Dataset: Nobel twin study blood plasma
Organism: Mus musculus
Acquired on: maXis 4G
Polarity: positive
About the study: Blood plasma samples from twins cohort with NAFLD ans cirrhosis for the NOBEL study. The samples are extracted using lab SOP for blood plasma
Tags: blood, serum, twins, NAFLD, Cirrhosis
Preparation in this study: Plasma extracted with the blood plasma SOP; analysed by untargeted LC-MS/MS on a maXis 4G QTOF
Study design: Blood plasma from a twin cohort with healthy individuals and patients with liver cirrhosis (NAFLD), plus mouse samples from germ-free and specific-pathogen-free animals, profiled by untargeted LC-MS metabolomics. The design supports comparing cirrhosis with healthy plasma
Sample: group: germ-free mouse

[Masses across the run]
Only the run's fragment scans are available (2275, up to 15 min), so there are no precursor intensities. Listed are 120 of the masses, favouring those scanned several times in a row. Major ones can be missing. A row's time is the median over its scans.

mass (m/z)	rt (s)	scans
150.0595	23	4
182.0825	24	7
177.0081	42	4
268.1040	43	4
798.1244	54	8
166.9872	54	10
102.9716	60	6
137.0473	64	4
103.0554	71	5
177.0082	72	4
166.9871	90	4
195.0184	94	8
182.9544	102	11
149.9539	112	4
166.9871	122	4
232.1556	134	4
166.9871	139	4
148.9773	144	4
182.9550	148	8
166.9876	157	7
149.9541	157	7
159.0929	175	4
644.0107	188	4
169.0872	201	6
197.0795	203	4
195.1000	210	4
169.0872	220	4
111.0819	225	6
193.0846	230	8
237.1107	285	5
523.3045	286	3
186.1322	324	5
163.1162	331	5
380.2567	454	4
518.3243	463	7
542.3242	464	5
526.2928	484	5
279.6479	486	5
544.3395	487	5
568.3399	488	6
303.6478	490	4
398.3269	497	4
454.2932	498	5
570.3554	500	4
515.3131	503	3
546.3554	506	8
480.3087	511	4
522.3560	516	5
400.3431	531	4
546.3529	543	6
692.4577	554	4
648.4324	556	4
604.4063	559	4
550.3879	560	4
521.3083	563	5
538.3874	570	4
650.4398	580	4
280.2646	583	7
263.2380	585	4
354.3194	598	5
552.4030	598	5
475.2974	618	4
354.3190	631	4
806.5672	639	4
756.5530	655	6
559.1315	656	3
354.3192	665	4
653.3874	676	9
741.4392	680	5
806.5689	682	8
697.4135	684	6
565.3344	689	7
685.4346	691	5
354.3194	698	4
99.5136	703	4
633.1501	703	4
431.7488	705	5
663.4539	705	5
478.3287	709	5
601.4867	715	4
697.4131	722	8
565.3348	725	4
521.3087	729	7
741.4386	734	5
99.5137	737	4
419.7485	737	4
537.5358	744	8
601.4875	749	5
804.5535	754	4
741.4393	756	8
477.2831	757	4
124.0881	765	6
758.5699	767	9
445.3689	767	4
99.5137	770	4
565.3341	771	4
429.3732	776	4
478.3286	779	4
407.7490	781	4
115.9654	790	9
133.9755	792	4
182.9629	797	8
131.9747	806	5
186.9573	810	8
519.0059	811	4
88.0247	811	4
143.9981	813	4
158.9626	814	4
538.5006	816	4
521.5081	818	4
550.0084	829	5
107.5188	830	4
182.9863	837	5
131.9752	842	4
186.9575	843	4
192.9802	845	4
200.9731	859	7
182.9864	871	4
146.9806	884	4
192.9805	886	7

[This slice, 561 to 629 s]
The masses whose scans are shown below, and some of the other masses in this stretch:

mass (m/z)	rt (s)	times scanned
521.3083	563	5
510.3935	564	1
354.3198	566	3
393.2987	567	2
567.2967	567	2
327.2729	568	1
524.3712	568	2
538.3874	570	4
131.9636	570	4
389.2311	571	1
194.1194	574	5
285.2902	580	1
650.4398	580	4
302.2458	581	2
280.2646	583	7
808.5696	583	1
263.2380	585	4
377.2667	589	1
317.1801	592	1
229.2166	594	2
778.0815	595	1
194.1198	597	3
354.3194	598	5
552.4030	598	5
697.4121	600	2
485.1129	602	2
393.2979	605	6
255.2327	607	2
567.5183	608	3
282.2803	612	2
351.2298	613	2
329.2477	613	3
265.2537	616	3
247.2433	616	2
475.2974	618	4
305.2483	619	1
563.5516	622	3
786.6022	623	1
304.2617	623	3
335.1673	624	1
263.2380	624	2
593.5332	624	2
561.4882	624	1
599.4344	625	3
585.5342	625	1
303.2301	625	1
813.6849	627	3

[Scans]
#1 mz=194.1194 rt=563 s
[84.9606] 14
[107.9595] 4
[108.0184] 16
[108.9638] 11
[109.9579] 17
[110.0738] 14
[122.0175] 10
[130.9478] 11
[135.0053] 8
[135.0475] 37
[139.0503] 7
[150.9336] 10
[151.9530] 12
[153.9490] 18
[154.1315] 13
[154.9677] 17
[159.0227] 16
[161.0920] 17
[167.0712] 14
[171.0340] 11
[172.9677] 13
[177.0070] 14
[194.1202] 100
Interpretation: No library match. No confident formula.

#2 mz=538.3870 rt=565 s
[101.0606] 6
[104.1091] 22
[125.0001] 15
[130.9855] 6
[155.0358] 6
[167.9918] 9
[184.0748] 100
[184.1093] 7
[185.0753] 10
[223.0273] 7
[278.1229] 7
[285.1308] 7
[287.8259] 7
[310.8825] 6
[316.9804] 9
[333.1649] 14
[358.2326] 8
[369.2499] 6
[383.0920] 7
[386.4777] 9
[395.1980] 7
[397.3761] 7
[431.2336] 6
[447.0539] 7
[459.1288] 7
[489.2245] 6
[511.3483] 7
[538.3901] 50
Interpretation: A weak lead: LPC 19:0, C27H56NO7P, [M+H]+. Estimated probability 0.57.
Peak formulas, by exact mass: 101.0606 C5H9O2+ | 125.0001 C2H6O4P+ | 184.0748 C12H10NO+ | 184.1093 C6H19NO3P+ | 538.3901 C27H57NO7P+ precursor

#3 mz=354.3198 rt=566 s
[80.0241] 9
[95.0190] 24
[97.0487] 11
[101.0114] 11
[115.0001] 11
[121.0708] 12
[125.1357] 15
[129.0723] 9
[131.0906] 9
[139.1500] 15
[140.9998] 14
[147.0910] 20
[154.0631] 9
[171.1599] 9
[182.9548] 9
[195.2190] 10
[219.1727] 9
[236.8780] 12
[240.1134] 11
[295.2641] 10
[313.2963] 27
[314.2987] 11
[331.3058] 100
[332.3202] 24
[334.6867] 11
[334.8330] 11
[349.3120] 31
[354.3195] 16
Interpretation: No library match. No confident formula.

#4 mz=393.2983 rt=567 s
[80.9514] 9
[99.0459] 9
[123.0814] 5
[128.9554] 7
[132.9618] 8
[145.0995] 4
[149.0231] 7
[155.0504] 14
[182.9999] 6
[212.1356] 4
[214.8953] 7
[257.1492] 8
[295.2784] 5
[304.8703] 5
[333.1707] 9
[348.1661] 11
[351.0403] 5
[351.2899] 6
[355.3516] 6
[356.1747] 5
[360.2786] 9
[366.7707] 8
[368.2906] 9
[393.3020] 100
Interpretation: Best ion formula, uncertain: C24H41O4+. This scan alone may not settle the call.

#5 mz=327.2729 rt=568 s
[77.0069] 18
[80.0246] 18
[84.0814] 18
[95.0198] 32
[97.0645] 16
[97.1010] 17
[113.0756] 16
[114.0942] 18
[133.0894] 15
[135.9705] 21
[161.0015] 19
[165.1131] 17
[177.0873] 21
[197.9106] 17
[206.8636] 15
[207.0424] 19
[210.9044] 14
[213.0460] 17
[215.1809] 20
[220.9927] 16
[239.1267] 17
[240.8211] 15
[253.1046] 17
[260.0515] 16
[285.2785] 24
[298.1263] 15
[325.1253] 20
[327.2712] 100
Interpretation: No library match. No confident formula.

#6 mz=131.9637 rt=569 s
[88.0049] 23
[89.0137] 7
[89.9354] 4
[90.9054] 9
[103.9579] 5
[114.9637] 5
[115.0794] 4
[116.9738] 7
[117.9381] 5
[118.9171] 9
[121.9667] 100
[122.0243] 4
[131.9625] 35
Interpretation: Likely inorganic or metal-containing ion. Estimated probability 0.80.

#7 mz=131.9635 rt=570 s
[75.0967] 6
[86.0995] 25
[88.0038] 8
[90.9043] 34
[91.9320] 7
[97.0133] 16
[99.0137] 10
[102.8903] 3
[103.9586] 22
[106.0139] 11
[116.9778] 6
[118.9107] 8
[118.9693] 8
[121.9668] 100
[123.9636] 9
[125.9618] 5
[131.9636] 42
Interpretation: Likely inorganic or metal-containing ion. Estimated probability 0.80.

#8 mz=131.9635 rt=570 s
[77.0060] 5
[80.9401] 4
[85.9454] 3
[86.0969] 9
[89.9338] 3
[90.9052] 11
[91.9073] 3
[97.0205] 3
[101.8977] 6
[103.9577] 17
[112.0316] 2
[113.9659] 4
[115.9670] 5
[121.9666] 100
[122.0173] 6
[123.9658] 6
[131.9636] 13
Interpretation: Likely inorganic or metal-containing ion. Estimated probability 0.80.

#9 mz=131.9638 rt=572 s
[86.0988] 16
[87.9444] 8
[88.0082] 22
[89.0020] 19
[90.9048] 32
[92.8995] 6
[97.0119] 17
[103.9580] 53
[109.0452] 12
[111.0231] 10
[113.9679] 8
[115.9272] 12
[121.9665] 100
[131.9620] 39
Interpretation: Likely inorganic or metal-containing ion. Estimated probability 0.80.

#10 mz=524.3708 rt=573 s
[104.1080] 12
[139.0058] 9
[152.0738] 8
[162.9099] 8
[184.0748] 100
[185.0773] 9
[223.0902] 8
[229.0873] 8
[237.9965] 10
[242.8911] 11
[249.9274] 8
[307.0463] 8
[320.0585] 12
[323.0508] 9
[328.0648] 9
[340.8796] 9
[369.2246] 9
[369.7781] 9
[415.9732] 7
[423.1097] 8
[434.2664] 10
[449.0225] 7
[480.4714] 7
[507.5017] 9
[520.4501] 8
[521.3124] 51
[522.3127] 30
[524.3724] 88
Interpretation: Lipid: LPC 18:0 (C26H54NO7P, [M+H]+).
Peak formulas, by exact mass: 104.1080 C5H14NO+ | 184.0748 C12H10NO+ | 524.3724 C26H55NO7P+ precursor

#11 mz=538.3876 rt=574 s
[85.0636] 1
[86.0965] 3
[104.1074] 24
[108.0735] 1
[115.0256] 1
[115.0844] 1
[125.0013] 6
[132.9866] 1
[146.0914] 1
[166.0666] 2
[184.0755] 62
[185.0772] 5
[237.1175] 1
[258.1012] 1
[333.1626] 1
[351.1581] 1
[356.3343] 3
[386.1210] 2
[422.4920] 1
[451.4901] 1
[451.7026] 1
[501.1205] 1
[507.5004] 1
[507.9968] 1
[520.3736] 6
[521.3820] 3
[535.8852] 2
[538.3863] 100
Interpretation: A weak lead: LPC 19:0, C27H56NO7P, [M+H]+. Estimated probability 0.53.
Peak formulas, by exact mass: 86.0965 C5H12N+ | 104.1074 C5H14NO+ | 184.0755 C12H10NO+ | 520.3736 C27H55NO6P+ | 538.3863 C27H57NO7P+ precursor

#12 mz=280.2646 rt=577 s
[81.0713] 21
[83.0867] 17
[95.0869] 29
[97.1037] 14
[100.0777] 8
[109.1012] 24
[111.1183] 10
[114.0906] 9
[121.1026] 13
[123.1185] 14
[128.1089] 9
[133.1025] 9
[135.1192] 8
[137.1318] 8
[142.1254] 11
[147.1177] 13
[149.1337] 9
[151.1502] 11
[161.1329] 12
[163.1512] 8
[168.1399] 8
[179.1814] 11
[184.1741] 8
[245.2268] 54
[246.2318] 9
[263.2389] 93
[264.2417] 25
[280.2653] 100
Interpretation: Ion formula C18H34NO+; adduct and structure open. This scan alone may not settle the call.

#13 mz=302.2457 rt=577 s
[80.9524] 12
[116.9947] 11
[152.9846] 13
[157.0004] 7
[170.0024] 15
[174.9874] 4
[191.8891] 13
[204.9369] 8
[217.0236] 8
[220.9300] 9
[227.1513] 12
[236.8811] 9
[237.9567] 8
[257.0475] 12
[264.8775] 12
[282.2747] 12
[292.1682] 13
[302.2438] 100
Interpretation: Ion formula C18H33NNaO+; adduct and structure open. This ion alone may not settle the call. Some main peaks are unassigned, so the spectrum may be mixed.

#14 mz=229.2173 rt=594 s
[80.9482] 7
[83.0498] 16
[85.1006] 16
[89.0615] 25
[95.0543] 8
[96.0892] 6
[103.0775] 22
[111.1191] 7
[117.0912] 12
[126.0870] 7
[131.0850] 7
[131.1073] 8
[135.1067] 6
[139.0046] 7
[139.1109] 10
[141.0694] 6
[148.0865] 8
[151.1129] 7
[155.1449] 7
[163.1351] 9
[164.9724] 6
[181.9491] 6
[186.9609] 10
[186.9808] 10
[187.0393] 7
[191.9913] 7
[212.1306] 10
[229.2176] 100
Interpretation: Ion formula C14H29O2+; adduct and structure open. This scan alone may not settle the call.

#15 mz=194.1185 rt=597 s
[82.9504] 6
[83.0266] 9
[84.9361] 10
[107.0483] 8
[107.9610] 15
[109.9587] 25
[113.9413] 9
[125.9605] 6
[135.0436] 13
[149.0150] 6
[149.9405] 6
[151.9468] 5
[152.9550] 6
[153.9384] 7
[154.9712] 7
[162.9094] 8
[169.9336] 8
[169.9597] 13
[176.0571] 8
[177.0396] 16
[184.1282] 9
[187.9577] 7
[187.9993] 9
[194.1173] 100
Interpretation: Best ion formula, uncertain: C11H16NO2+. This scan alone may not settle the call.

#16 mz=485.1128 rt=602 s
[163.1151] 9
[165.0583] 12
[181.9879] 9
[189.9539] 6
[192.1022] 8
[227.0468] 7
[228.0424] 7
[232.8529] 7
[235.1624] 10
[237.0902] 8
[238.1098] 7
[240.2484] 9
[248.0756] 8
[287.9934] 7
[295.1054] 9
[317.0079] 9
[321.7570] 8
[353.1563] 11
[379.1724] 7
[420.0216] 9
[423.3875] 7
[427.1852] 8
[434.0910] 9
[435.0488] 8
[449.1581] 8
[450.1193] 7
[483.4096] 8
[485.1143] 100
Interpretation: Best ion formula, uncertain: C23H21F3N2NaO3S+. This ion alone may not settle the call. Estimated probability 0.81.
Peak formulas, by exact mass: 165.0583 C6H13O3S+ | 189.9539 C4F3NNaOS+ | 248.0756 C10H15FNO3S+ | 317.0079 C16H7F2O3S+ | 434.0910 C21H17F3N2O3S+• | 450.1193 C23H21F2N2NaO2S+• | 485.1143 C23H21F3N2NaO3S+ precursor

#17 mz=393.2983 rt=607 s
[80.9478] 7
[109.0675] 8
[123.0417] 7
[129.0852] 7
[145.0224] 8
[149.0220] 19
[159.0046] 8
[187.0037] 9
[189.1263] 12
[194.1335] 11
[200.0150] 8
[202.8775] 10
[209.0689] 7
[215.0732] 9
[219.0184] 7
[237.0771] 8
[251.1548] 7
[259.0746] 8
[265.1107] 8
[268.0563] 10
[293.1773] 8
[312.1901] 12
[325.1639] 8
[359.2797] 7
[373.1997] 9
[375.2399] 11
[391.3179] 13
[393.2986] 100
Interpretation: Ion formula C22H42NaO4+; adduct and structure open. This ion alone may not settle the call.

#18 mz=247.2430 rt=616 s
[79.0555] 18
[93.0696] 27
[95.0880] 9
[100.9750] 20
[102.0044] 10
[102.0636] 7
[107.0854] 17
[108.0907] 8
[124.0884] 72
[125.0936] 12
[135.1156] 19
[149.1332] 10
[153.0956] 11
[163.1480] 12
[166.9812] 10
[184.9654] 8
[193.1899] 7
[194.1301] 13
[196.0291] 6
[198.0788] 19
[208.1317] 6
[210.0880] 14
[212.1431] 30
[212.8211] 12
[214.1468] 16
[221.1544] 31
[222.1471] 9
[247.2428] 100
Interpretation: Ion formula C18H31+; adduct and structure open. This scan alone may not settle the call. Some main peaks are unassigned, so the spectrum may be mixed.

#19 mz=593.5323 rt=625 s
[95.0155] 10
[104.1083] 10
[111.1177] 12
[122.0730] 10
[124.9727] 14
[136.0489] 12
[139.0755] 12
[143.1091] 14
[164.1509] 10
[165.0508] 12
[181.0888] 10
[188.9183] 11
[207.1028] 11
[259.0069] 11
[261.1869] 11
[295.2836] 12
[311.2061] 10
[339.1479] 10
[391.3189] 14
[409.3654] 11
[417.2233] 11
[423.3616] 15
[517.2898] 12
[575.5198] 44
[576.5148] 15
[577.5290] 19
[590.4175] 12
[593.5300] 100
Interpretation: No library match. No confident formula. Mass differences fit H2O to 575.5198.

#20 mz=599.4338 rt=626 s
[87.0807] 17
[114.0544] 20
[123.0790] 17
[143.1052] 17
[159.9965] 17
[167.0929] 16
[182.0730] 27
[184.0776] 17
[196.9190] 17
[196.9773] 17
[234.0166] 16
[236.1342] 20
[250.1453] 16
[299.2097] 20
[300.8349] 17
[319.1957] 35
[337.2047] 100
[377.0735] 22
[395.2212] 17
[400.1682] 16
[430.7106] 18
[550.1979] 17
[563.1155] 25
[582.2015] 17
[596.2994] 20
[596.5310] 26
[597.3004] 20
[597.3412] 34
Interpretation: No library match. No confident formula.

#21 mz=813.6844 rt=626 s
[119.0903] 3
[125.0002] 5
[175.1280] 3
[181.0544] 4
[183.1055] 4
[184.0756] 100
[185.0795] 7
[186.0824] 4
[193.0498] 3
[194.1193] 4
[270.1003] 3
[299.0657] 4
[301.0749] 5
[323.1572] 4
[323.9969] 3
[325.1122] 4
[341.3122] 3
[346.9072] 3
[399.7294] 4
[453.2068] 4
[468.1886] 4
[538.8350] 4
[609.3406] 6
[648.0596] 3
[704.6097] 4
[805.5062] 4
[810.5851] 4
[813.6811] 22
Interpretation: C47H94N2O6P+; most likely C47H93N2O6P as [M+H]+. No structure assigned. Estimated probability 0.81. Likely class: Sphingolipids.
Peak formulas, by exact mass: 125.0002 C2H6O4P+ | 184.0756 C12H10NO+ | 813.6811 C47H94N2O6P+ precursor

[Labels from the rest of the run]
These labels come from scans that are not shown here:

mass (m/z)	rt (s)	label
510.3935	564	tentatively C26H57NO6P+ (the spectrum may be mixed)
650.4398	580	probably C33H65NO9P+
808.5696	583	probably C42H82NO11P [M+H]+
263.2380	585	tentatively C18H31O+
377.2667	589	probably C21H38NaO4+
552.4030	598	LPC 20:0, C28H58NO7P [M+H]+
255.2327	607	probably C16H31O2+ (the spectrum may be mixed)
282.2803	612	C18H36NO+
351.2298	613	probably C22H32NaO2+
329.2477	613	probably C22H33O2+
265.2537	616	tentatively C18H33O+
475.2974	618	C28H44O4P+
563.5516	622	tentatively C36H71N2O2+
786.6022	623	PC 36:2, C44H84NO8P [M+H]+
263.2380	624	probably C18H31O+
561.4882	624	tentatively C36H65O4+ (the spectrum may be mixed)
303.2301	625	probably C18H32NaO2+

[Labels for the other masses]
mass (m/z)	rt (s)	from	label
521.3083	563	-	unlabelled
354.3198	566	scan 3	unlabelled
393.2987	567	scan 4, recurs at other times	tentatively C24H41O4+ (perhaps background, or a peak's tail)
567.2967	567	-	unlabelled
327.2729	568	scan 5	unlabelled
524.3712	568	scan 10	LPC 18:0, C26H54NO7P [M+H]+
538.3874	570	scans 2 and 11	tentatively LPC 19:0, C27H56NO7P [M+H]+
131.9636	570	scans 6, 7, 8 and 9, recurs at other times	probably an inorganic or metal-containing ion (perhaps background, or a peak's tail)
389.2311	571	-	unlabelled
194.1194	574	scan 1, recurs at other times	unlabelled (perhaps background, or a peak's tail)
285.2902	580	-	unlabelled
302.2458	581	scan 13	probably C18H33NNaO+ (the spectrum may be mixed)
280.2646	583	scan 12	probably C18H34NO+
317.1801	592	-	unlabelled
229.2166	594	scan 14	probably C14H29O2+
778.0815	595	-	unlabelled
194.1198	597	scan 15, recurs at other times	tentatively C11H16NO2+ (perhaps background, or a peak's tail)
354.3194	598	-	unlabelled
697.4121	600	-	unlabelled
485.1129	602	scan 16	tentatively C23H21F3N2NaO3S+
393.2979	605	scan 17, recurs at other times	probably C22H42NaO4+ (perhaps background, or a peak's tail)
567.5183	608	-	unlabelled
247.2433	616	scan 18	probably C18H31+ (the spectrum may be mixed)
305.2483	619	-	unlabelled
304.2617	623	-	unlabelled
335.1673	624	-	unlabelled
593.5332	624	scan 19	unlabelled
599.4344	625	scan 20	unlabelled
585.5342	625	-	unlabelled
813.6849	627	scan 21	probably C47H93N2O6P [M+H]+